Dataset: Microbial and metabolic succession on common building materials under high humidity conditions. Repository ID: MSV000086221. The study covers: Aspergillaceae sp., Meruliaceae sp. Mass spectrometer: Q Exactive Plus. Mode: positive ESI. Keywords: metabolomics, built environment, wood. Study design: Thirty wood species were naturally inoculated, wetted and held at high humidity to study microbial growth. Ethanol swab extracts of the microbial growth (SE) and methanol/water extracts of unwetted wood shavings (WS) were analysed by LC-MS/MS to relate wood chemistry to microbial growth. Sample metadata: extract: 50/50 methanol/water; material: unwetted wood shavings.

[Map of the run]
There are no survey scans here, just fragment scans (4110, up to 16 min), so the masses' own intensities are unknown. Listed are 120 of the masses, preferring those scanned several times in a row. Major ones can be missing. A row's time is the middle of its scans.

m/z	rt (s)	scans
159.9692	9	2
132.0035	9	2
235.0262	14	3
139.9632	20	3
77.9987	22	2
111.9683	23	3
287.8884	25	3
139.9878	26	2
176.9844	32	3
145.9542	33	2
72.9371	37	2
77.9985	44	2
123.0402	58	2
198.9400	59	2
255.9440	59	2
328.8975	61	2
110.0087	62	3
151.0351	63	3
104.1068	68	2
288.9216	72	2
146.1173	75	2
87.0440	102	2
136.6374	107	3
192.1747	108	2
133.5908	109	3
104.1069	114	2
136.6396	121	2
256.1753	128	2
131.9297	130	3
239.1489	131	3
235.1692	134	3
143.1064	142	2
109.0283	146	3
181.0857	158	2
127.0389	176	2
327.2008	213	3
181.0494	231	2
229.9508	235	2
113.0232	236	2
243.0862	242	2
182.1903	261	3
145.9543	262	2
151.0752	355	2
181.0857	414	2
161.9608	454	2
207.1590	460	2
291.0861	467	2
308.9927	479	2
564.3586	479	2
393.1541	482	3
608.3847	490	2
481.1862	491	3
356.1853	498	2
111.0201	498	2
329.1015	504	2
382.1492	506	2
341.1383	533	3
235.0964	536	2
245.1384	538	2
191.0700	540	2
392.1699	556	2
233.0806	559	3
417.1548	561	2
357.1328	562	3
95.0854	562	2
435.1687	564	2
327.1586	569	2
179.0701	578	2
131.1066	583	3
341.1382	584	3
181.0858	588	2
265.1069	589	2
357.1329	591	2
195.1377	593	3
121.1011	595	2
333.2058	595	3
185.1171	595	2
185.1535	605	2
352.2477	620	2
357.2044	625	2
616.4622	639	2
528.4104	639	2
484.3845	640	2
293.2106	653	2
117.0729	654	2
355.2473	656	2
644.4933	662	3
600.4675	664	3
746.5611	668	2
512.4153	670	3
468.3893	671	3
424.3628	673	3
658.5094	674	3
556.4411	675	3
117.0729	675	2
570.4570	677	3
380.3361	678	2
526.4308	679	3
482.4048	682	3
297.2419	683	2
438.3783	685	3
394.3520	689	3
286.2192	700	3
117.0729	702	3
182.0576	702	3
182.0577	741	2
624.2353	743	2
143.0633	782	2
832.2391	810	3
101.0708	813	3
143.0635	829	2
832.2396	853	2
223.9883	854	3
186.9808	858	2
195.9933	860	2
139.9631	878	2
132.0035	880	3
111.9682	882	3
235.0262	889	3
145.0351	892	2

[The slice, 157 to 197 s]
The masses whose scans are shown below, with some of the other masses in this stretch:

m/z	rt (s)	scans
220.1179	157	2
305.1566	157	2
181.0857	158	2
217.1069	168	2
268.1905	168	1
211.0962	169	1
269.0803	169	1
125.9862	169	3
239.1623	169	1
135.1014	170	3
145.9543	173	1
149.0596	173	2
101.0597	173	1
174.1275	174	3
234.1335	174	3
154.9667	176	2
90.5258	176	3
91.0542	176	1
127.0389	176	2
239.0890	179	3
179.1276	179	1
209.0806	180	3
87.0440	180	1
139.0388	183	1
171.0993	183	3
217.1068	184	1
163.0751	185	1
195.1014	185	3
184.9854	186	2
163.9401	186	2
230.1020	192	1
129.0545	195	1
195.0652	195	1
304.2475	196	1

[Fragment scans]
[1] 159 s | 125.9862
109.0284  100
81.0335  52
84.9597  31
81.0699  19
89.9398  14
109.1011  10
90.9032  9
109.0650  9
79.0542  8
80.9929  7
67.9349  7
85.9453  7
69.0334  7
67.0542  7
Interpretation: No confident match or formula.

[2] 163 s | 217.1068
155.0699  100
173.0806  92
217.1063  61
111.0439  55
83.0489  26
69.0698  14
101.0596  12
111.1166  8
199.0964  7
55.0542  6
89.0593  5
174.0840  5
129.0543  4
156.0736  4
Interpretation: The ion is C10H17O5+. (p = 0.99).
Assigned peaks: 55.0542 C4H7+; 69.0698 C5H9+; 83.0489 C5H7O+; 89.0593 C4H9O2+; 101.0596 C5H9O2+; 111.0439 C6H7O2+; 111.1166 C8H15+; 129.0543 C6H9O3+ (C4H8O2 lost); 155.0699 C8H11O3+ (C2H6O2 lost); 173.0806 C8H13O4+ (C2H4O lost); 199.0964 C10H15O4+ (H2O lost); 217.1063 C10H17O5+ precursor

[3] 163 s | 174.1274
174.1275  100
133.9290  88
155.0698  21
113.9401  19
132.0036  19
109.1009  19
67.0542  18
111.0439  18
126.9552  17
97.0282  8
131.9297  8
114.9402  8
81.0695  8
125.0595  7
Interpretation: Best ion formula, uncertain: C12H16N+. This spectrum alone may not be enough to confirm it.

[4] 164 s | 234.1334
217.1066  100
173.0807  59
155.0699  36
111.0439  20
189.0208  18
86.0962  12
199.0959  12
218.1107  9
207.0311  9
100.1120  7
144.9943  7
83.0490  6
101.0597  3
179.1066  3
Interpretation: The ion is C10H20NO5+. (p = 1.00).
Assigned peaks: 83.0490 C5H7O+; 111.0439 C6H7O2+; 155.0699 C8H11O3+; 173.0807 C8H13O4+ (C2H7NO lost); 199.0959 C10H15O4+ (H2O + NH3 lost); 217.1066 C10H17O5+ (NH3 lost)

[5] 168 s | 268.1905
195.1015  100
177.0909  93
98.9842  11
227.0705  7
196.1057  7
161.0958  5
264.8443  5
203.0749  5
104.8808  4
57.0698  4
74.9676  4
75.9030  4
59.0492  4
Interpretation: The ion is C15H26NO3+. Some main peaks are unassigned, so the spectrum may be mixed.

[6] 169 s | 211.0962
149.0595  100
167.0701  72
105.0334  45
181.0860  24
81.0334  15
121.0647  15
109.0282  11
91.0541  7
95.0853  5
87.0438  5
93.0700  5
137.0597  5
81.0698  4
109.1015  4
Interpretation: The ion is C11H15O4+. (p = 1.00).
Assigned peaks: 81.0334 C5H5O+; 81.0698 C6H9+; 87.0438 C4H7O2+; 91.0541 C7H7+; 93.0700 C7H9+; 95.0853 C7H11+; 105.0334 C7H5O+; 109.0282 C6H5O2+; 109.1015 C8H13+; 121.0647 C8H9O+ (C3H6O3 lost); 137.0597 C8H9O2+ (C3H6O2 lost); 149.0595 C9H9O2+ (C2H6O2 lost); 167.0701 C9H11O3+ (C2H4O lost); 181.0860 C10H13O3+ (CH2O lost)

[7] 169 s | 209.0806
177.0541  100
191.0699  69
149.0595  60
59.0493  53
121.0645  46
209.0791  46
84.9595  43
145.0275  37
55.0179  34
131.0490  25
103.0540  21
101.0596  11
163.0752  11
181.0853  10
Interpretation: The ion is C11H13O4+. (p = 1.00).
Assigned peaks: 55.0179 C3H3O+; 59.0493 C3H7O+; 101.0596 C5H9O2+; 103.0540 C8H7+; 121.0645 C8H9O+ (C3H4O3 lost); 131.0490 C9H7O+ (C2H6O3 lost); 145.0275 C9H5O2+; 149.0595 C9H9O2+ (C2H4O2 lost); 163.0752 C10H11O2+ (CH2O2 lost); 177.0541 C10H9O3+ (CH4O lost); 181.0853 C10H13O3+ (CO lost); 191.0699 C11H11O3+ (H2O lost); 209.0791 C11H13O4+ precursor

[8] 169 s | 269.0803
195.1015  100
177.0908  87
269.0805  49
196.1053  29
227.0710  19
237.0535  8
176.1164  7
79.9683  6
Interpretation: The ion is C16H13O4+. A better scan would help confirm this.

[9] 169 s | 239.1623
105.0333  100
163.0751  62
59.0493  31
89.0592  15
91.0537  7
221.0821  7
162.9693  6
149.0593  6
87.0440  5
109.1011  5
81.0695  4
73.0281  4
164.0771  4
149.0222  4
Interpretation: Fragments with one fitting formula: 91.0537 C7H7+, 89.0592 C4H9O2+, 59.0493 C3H7O+.

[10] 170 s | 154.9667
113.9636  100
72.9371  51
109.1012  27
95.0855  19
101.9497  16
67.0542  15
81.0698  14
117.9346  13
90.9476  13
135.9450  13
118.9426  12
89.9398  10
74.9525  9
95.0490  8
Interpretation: Likely inorganic or metal-containing ion. (p = 0.80)

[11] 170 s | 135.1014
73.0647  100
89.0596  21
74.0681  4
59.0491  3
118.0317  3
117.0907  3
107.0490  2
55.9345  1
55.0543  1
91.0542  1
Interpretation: The ion is C6H15O3+. (p = 1.00).
Assigned peaks: 73.0647 C4H9O+ (C2H6O2 lost); 89.0596 C4H9O2+ (C2H6O lost)

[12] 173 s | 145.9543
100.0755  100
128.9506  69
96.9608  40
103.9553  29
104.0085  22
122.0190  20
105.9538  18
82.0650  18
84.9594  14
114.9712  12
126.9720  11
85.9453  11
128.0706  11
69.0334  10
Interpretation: Likely inorganic or metal-containing ion. (p = 0.80)

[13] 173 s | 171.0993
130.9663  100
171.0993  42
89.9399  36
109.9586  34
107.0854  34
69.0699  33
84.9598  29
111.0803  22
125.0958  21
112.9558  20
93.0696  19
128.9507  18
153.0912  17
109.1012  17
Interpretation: The ion is C7H16NaO3+. Another ion of the same compound would help confirm this. Some main peaks are unassigned, so the spectrum may be mixed.

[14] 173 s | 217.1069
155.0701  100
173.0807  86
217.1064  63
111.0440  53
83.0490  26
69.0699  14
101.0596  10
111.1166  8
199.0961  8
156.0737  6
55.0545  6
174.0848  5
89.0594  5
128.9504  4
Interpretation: The ion is C10H17O5+. (p = 0.99).
Assigned peaks: 55.0545 C4H7+; 69.0699 C5H9+; 83.0490 C5H7O+; 89.0594 C4H9O2+; 101.0596 C5H9O2+; 111.0440 C6H7O2+; 111.1166 C8H15+; 155.0701 C8H11O3+ (C2H6O2 lost); 173.0807 C8H13O4+ (C2H4O lost); 199.0961 C10H15O4+ (H2O lost); 217.1064 C10H17O5+ precursor

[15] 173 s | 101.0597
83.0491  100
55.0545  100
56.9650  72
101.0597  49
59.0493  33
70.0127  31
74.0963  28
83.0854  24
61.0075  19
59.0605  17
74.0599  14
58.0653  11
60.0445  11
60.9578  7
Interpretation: The ion is C5H9O2+. Possibly formed in the source. (p = 1.00).
Assigned peaks: 55.0545 C4H7+ (CH2O2 lost); 59.0493 C3H7O+ (C2H2O lost); 83.0491 C5H7O+ (H2O lost); 101.0597 C5H9O2+ precursor

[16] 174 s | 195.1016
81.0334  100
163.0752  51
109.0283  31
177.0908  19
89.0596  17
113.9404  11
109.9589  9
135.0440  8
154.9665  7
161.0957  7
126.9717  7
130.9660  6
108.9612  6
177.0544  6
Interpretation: The ion is C11H15O3+. (p = 0.99).
Assigned peaks: 81.0334 C5H5O+; 109.0283 C6H5O2+ (C5H10O lost); 135.0440 C8H7O2+ (C3H8O lost); 163.0752 C10H11O2+ (CH4O lost); 177.0908 C11H13O2+ (H2O lost)

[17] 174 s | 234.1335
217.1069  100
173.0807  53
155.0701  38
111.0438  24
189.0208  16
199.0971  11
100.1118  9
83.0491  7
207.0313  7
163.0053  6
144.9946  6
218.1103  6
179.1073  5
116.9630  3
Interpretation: The ion is C10H20NO5+. (p = 1.00).
Assigned peaks: 83.0491 C5H7O+; 111.0438 C6H7O2+; 155.0701 C8H11O3+; 173.0807 C8H13O4+ (C2H7NO lost); 199.0971 C10H15O4+ (H2O + NH3 lost); 217.1069 C10H17O5+ (NH3 lost)

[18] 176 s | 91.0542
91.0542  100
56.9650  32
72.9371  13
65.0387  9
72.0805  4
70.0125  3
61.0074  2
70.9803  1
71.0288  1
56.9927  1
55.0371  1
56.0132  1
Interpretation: Best ion formula, uncertain: C7H7+.

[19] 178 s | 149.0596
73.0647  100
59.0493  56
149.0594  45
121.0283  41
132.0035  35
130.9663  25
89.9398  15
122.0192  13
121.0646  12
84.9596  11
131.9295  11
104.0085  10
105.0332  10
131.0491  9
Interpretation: The ion is C9H9O2+.

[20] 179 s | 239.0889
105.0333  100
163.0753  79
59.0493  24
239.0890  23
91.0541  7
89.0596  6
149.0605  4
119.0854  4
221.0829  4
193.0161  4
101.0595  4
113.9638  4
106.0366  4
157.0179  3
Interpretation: [M+Na]+ of C10H16O5; best candidate, uncertain: Lactone G (AA-DEG), O=C1CCCCC(=O)OCCOCCO1. Another ion of the same compound would help confirm this. (p = 0.58).
Assigned peaks: 59.0493 C3H7O+; 89.0596 C4H9O2+; 91.0541 C7H7+; 105.0333 C7H5O+; 119.0854 C9H11+; 163.0753 C10H11O2+; 239.0890 C10H16NaO5+ precursor

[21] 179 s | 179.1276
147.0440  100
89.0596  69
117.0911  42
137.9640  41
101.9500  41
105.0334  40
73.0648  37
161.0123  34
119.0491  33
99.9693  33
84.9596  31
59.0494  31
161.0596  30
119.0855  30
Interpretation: C8H19O4+; most likely C8H18O4 as [M+H]+. No structure assigned. Some main peaks are unassigned, so the spectrum may be mixed.

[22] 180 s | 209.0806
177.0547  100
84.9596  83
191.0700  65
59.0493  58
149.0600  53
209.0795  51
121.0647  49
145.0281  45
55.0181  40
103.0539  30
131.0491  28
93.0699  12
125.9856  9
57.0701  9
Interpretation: The ion is C11H13O4+. (p = 1.00).
Ranked candidates for C11H12O4 [M+H]+: Sinapaldehyde, COc1cc(C=CC=O)cc(OC)c1O (0.19); Methyl ferulate, COC(=O)C=Cc1ccc(O)c(OC)c1 (0.06); not listed (0.75)
Assigned peaks: 55.0181 C3H3O+; 57.0701 C4H9+; 59.0493 C3H7O+; 93.0699 C7H9+; 103.0539 C8H7+; 121.0647 C8H9O+ (C3H4O3 lost); 131.0491 C9H7O+ (C2H6O3 lost); 145.0281 C9H5O2+; 149.0600 C9H9O2+ (C2H4O2 lost); 177.0547 C10H9O3+ (CH4O lost); 191.0700 C11H11O3+ (H2O lost); 209.0795 C11H13O4+ precursor

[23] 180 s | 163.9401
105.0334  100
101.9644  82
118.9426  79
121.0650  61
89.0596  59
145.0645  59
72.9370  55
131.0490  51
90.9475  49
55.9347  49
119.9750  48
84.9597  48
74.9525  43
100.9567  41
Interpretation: Likely inorganic or metal-containing ion. (p = 0.80)

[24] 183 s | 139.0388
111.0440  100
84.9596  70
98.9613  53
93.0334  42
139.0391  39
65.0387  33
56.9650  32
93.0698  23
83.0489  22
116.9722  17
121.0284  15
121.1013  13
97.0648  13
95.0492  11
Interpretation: The ion is C7H7O3+. (p = 1.00).
Assigned peaks: 65.0387 C5H5+ (C2H2O3 lost); 83.0489 C5H7O+ (C2O2 lost); 93.0334 C6H5O+ (CH2O2 lost); 95.0492 C6H7O+ (CO2 lost); 111.0440 C6H7O2+ (CO lost); 121.0284 C7H5O2+ (H2O lost); 139.0391 C7H7O3+ precursor

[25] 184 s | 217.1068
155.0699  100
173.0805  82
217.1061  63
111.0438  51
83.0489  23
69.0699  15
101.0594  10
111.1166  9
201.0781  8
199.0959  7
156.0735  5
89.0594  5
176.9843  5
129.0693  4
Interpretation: The ion is C10H17O5+. (p = 0.99).
Assigned peaks: 69.0699 C5H9+; 83.0489 C5H7O+; 89.0594 C4H9O2+; 101.0594 C5H9O2+; 111.0438 C6H7O2+; 111.1166 C8H15+; 155.0699 C8H11O3+ (C2H6O2 lost); 173.0805 C8H13O4+ (C2H4O lost); 199.0959 C10H15O4+ (H2O lost); 217.1061 C10H17O5+ precursor

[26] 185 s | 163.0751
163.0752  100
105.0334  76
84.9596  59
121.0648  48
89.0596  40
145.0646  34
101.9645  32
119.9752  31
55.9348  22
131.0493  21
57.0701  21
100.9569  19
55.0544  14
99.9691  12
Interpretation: C10H11O2+; most likely C10H10O2 as [M+H]+. No structure assigned.

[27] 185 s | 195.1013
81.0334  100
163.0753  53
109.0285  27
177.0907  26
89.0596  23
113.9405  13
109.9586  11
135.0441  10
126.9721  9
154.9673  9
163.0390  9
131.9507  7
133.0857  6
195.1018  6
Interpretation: C11H15O3+; most likely C11H14O3 as [M+H]+. No structure assigned. (p = 0.90).
Assigned peaks: 81.0334 C5H5O+; 109.0285 C6H5O2+ (C5H10O lost); 135.0441 C8H7O2+ (C3H8O lost); 163.0753 C10H11O2+ (CH4O lost); 177.0907 C11H13O2+ (H2O lost); 195.1018 C11H15O3+ precursor

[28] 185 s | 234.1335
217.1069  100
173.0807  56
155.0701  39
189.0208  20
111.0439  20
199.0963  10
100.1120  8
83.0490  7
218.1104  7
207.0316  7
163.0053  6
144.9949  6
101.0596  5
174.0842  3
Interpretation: The ion is C10H20NO5+. (p = 1.00).
Assigned peaks: 83.0490 C5H7O+; 101.0596 C5H9O2+; 111.0439 C6H7O2+; 155.0701 C8H11O3+; 173.0807 C8H13O4+ (C2H7NO lost); 199.0963 C10H15O4+ (H2O + NH3 lost); 217.1069 C10H17O5+ (NH3 lost)

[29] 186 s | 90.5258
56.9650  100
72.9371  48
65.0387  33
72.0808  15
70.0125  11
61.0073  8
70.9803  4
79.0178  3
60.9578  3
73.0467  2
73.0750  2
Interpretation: Unassigned.

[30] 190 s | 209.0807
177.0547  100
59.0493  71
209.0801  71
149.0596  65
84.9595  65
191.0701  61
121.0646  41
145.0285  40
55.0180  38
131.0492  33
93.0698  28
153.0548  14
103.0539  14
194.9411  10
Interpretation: The ion is C11H13O4+. (p = 1.00).
Assigned peaks: 55.0180 C3H3O+; 59.0493 C3H7O+; 93.0698 C7H9+; 103.0539 C8H7+; 121.0646 C8H9O+ (C3H4O3 lost); 131.0492 C9H7O+ (C2H6O3 lost); 145.0285 C9H5O2+; 149.0596 C9H9O2+ (C2H4O2 lost); 153.0548 C8H9O3+ (C3H4O lost); 177.0547 C10H9O3+ (CH4O lost); 191.0701 C11H11O3+ (H2O lost); 209.0801 C11H13O4+ precursor

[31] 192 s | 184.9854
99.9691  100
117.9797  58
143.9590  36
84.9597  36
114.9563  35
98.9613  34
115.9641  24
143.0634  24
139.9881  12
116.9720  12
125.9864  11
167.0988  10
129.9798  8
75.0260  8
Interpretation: Likely inorganic or metal-containing ion. (p = 0.80)

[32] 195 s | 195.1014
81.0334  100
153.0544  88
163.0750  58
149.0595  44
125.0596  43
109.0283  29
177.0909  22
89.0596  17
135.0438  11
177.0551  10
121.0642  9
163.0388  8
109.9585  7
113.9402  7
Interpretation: The ion is C11H15O3+. (p = 1.00).
Assigned peaks: 81.0334 C5H5O+; 109.0283 C6H5O2+ (C5H10O lost); 121.0642 C8H9O+ (C3H6O2 lost); 125.0596 C7H9O2+ (C4H6O lost); 135.0438 C8H7O2+ (C3H8O lost); 149.0595 C9H9O2+ (C2H6O lost); 153.0544 C8H9O3+ (C3H6 lost); 163.0750 C10H11O2+ (CH4O lost); 177.0909 C11H13O2+ (H2O lost)

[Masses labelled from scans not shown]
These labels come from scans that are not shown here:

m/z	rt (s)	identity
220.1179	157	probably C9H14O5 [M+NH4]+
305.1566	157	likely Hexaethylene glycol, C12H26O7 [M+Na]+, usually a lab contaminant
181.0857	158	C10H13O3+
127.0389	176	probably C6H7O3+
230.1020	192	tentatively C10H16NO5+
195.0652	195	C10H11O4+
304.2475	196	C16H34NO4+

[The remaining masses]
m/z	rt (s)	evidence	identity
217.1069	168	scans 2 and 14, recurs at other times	C10H17O5+ (perhaps background, or a peak's tail)
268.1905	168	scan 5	probably C15H26NO3+ (the spectrum may be mixed)
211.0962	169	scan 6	C11H15O4+
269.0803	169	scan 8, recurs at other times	probably C16H13O4+ (perhaps background, or a peak's tail)
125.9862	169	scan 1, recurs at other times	not assigned (perhaps background, or a peak's tail)
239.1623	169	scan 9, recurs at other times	not assigned (perhaps background, or a peak's tail)
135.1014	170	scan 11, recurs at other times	C6H15O3+ (perhaps background, or a peak's tail)
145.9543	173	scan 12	probably an inorganic or metal-containing ion
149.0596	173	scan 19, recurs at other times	probably C9H9O2+ (perhaps background, or a peak's tail)
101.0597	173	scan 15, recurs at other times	C5H9O2+ (perhaps background, or a peak's tail)
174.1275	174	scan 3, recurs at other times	tentatively C12H16N+ (perhaps background, or a peak's tail)
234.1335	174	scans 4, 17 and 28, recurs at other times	C10H20NO5+ (perhaps background, or a peak's tail)
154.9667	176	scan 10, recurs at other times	probably an inorganic or metal-containing ion (perhaps background, or a peak's tail)
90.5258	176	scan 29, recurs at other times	not assigned (perhaps background, or a peak's tail)
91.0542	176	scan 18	tentatively C7H7+
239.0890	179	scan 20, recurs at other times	tentatively Lactone G (AA-DEG), C10H16O5 [M+Na]+, usually a lab contaminant (perhaps background, or a peak's tail)
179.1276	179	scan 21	probably C8H18O4 [M+H]+ (the spectrum may be mixed)
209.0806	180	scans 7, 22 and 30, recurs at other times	C11H13O4+ (perhaps background, or a peak's tail)
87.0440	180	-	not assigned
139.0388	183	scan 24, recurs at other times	C7H7O3+ (perhaps background, or a peak's tail)
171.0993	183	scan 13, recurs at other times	probably C7H16NaO3+ (the spectrum may be mixed) (perhaps background, or a peak's tail)
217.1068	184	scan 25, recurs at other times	C10H17O5+ (perhaps background, or a peak's tail)
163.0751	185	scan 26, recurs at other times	probably C10H10O2 [M+H]+ (perhaps background, or a peak's tail)
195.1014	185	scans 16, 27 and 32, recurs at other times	probably C11H14O3 [M+H]+ (perhaps background, or a peak's tail)
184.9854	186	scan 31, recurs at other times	probably an inorganic or metal-containing ion (perhaps background, or a peak's tail)
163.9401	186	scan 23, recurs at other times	probably an inorganic or metal-containing ion (perhaps background, or a peak's tail)
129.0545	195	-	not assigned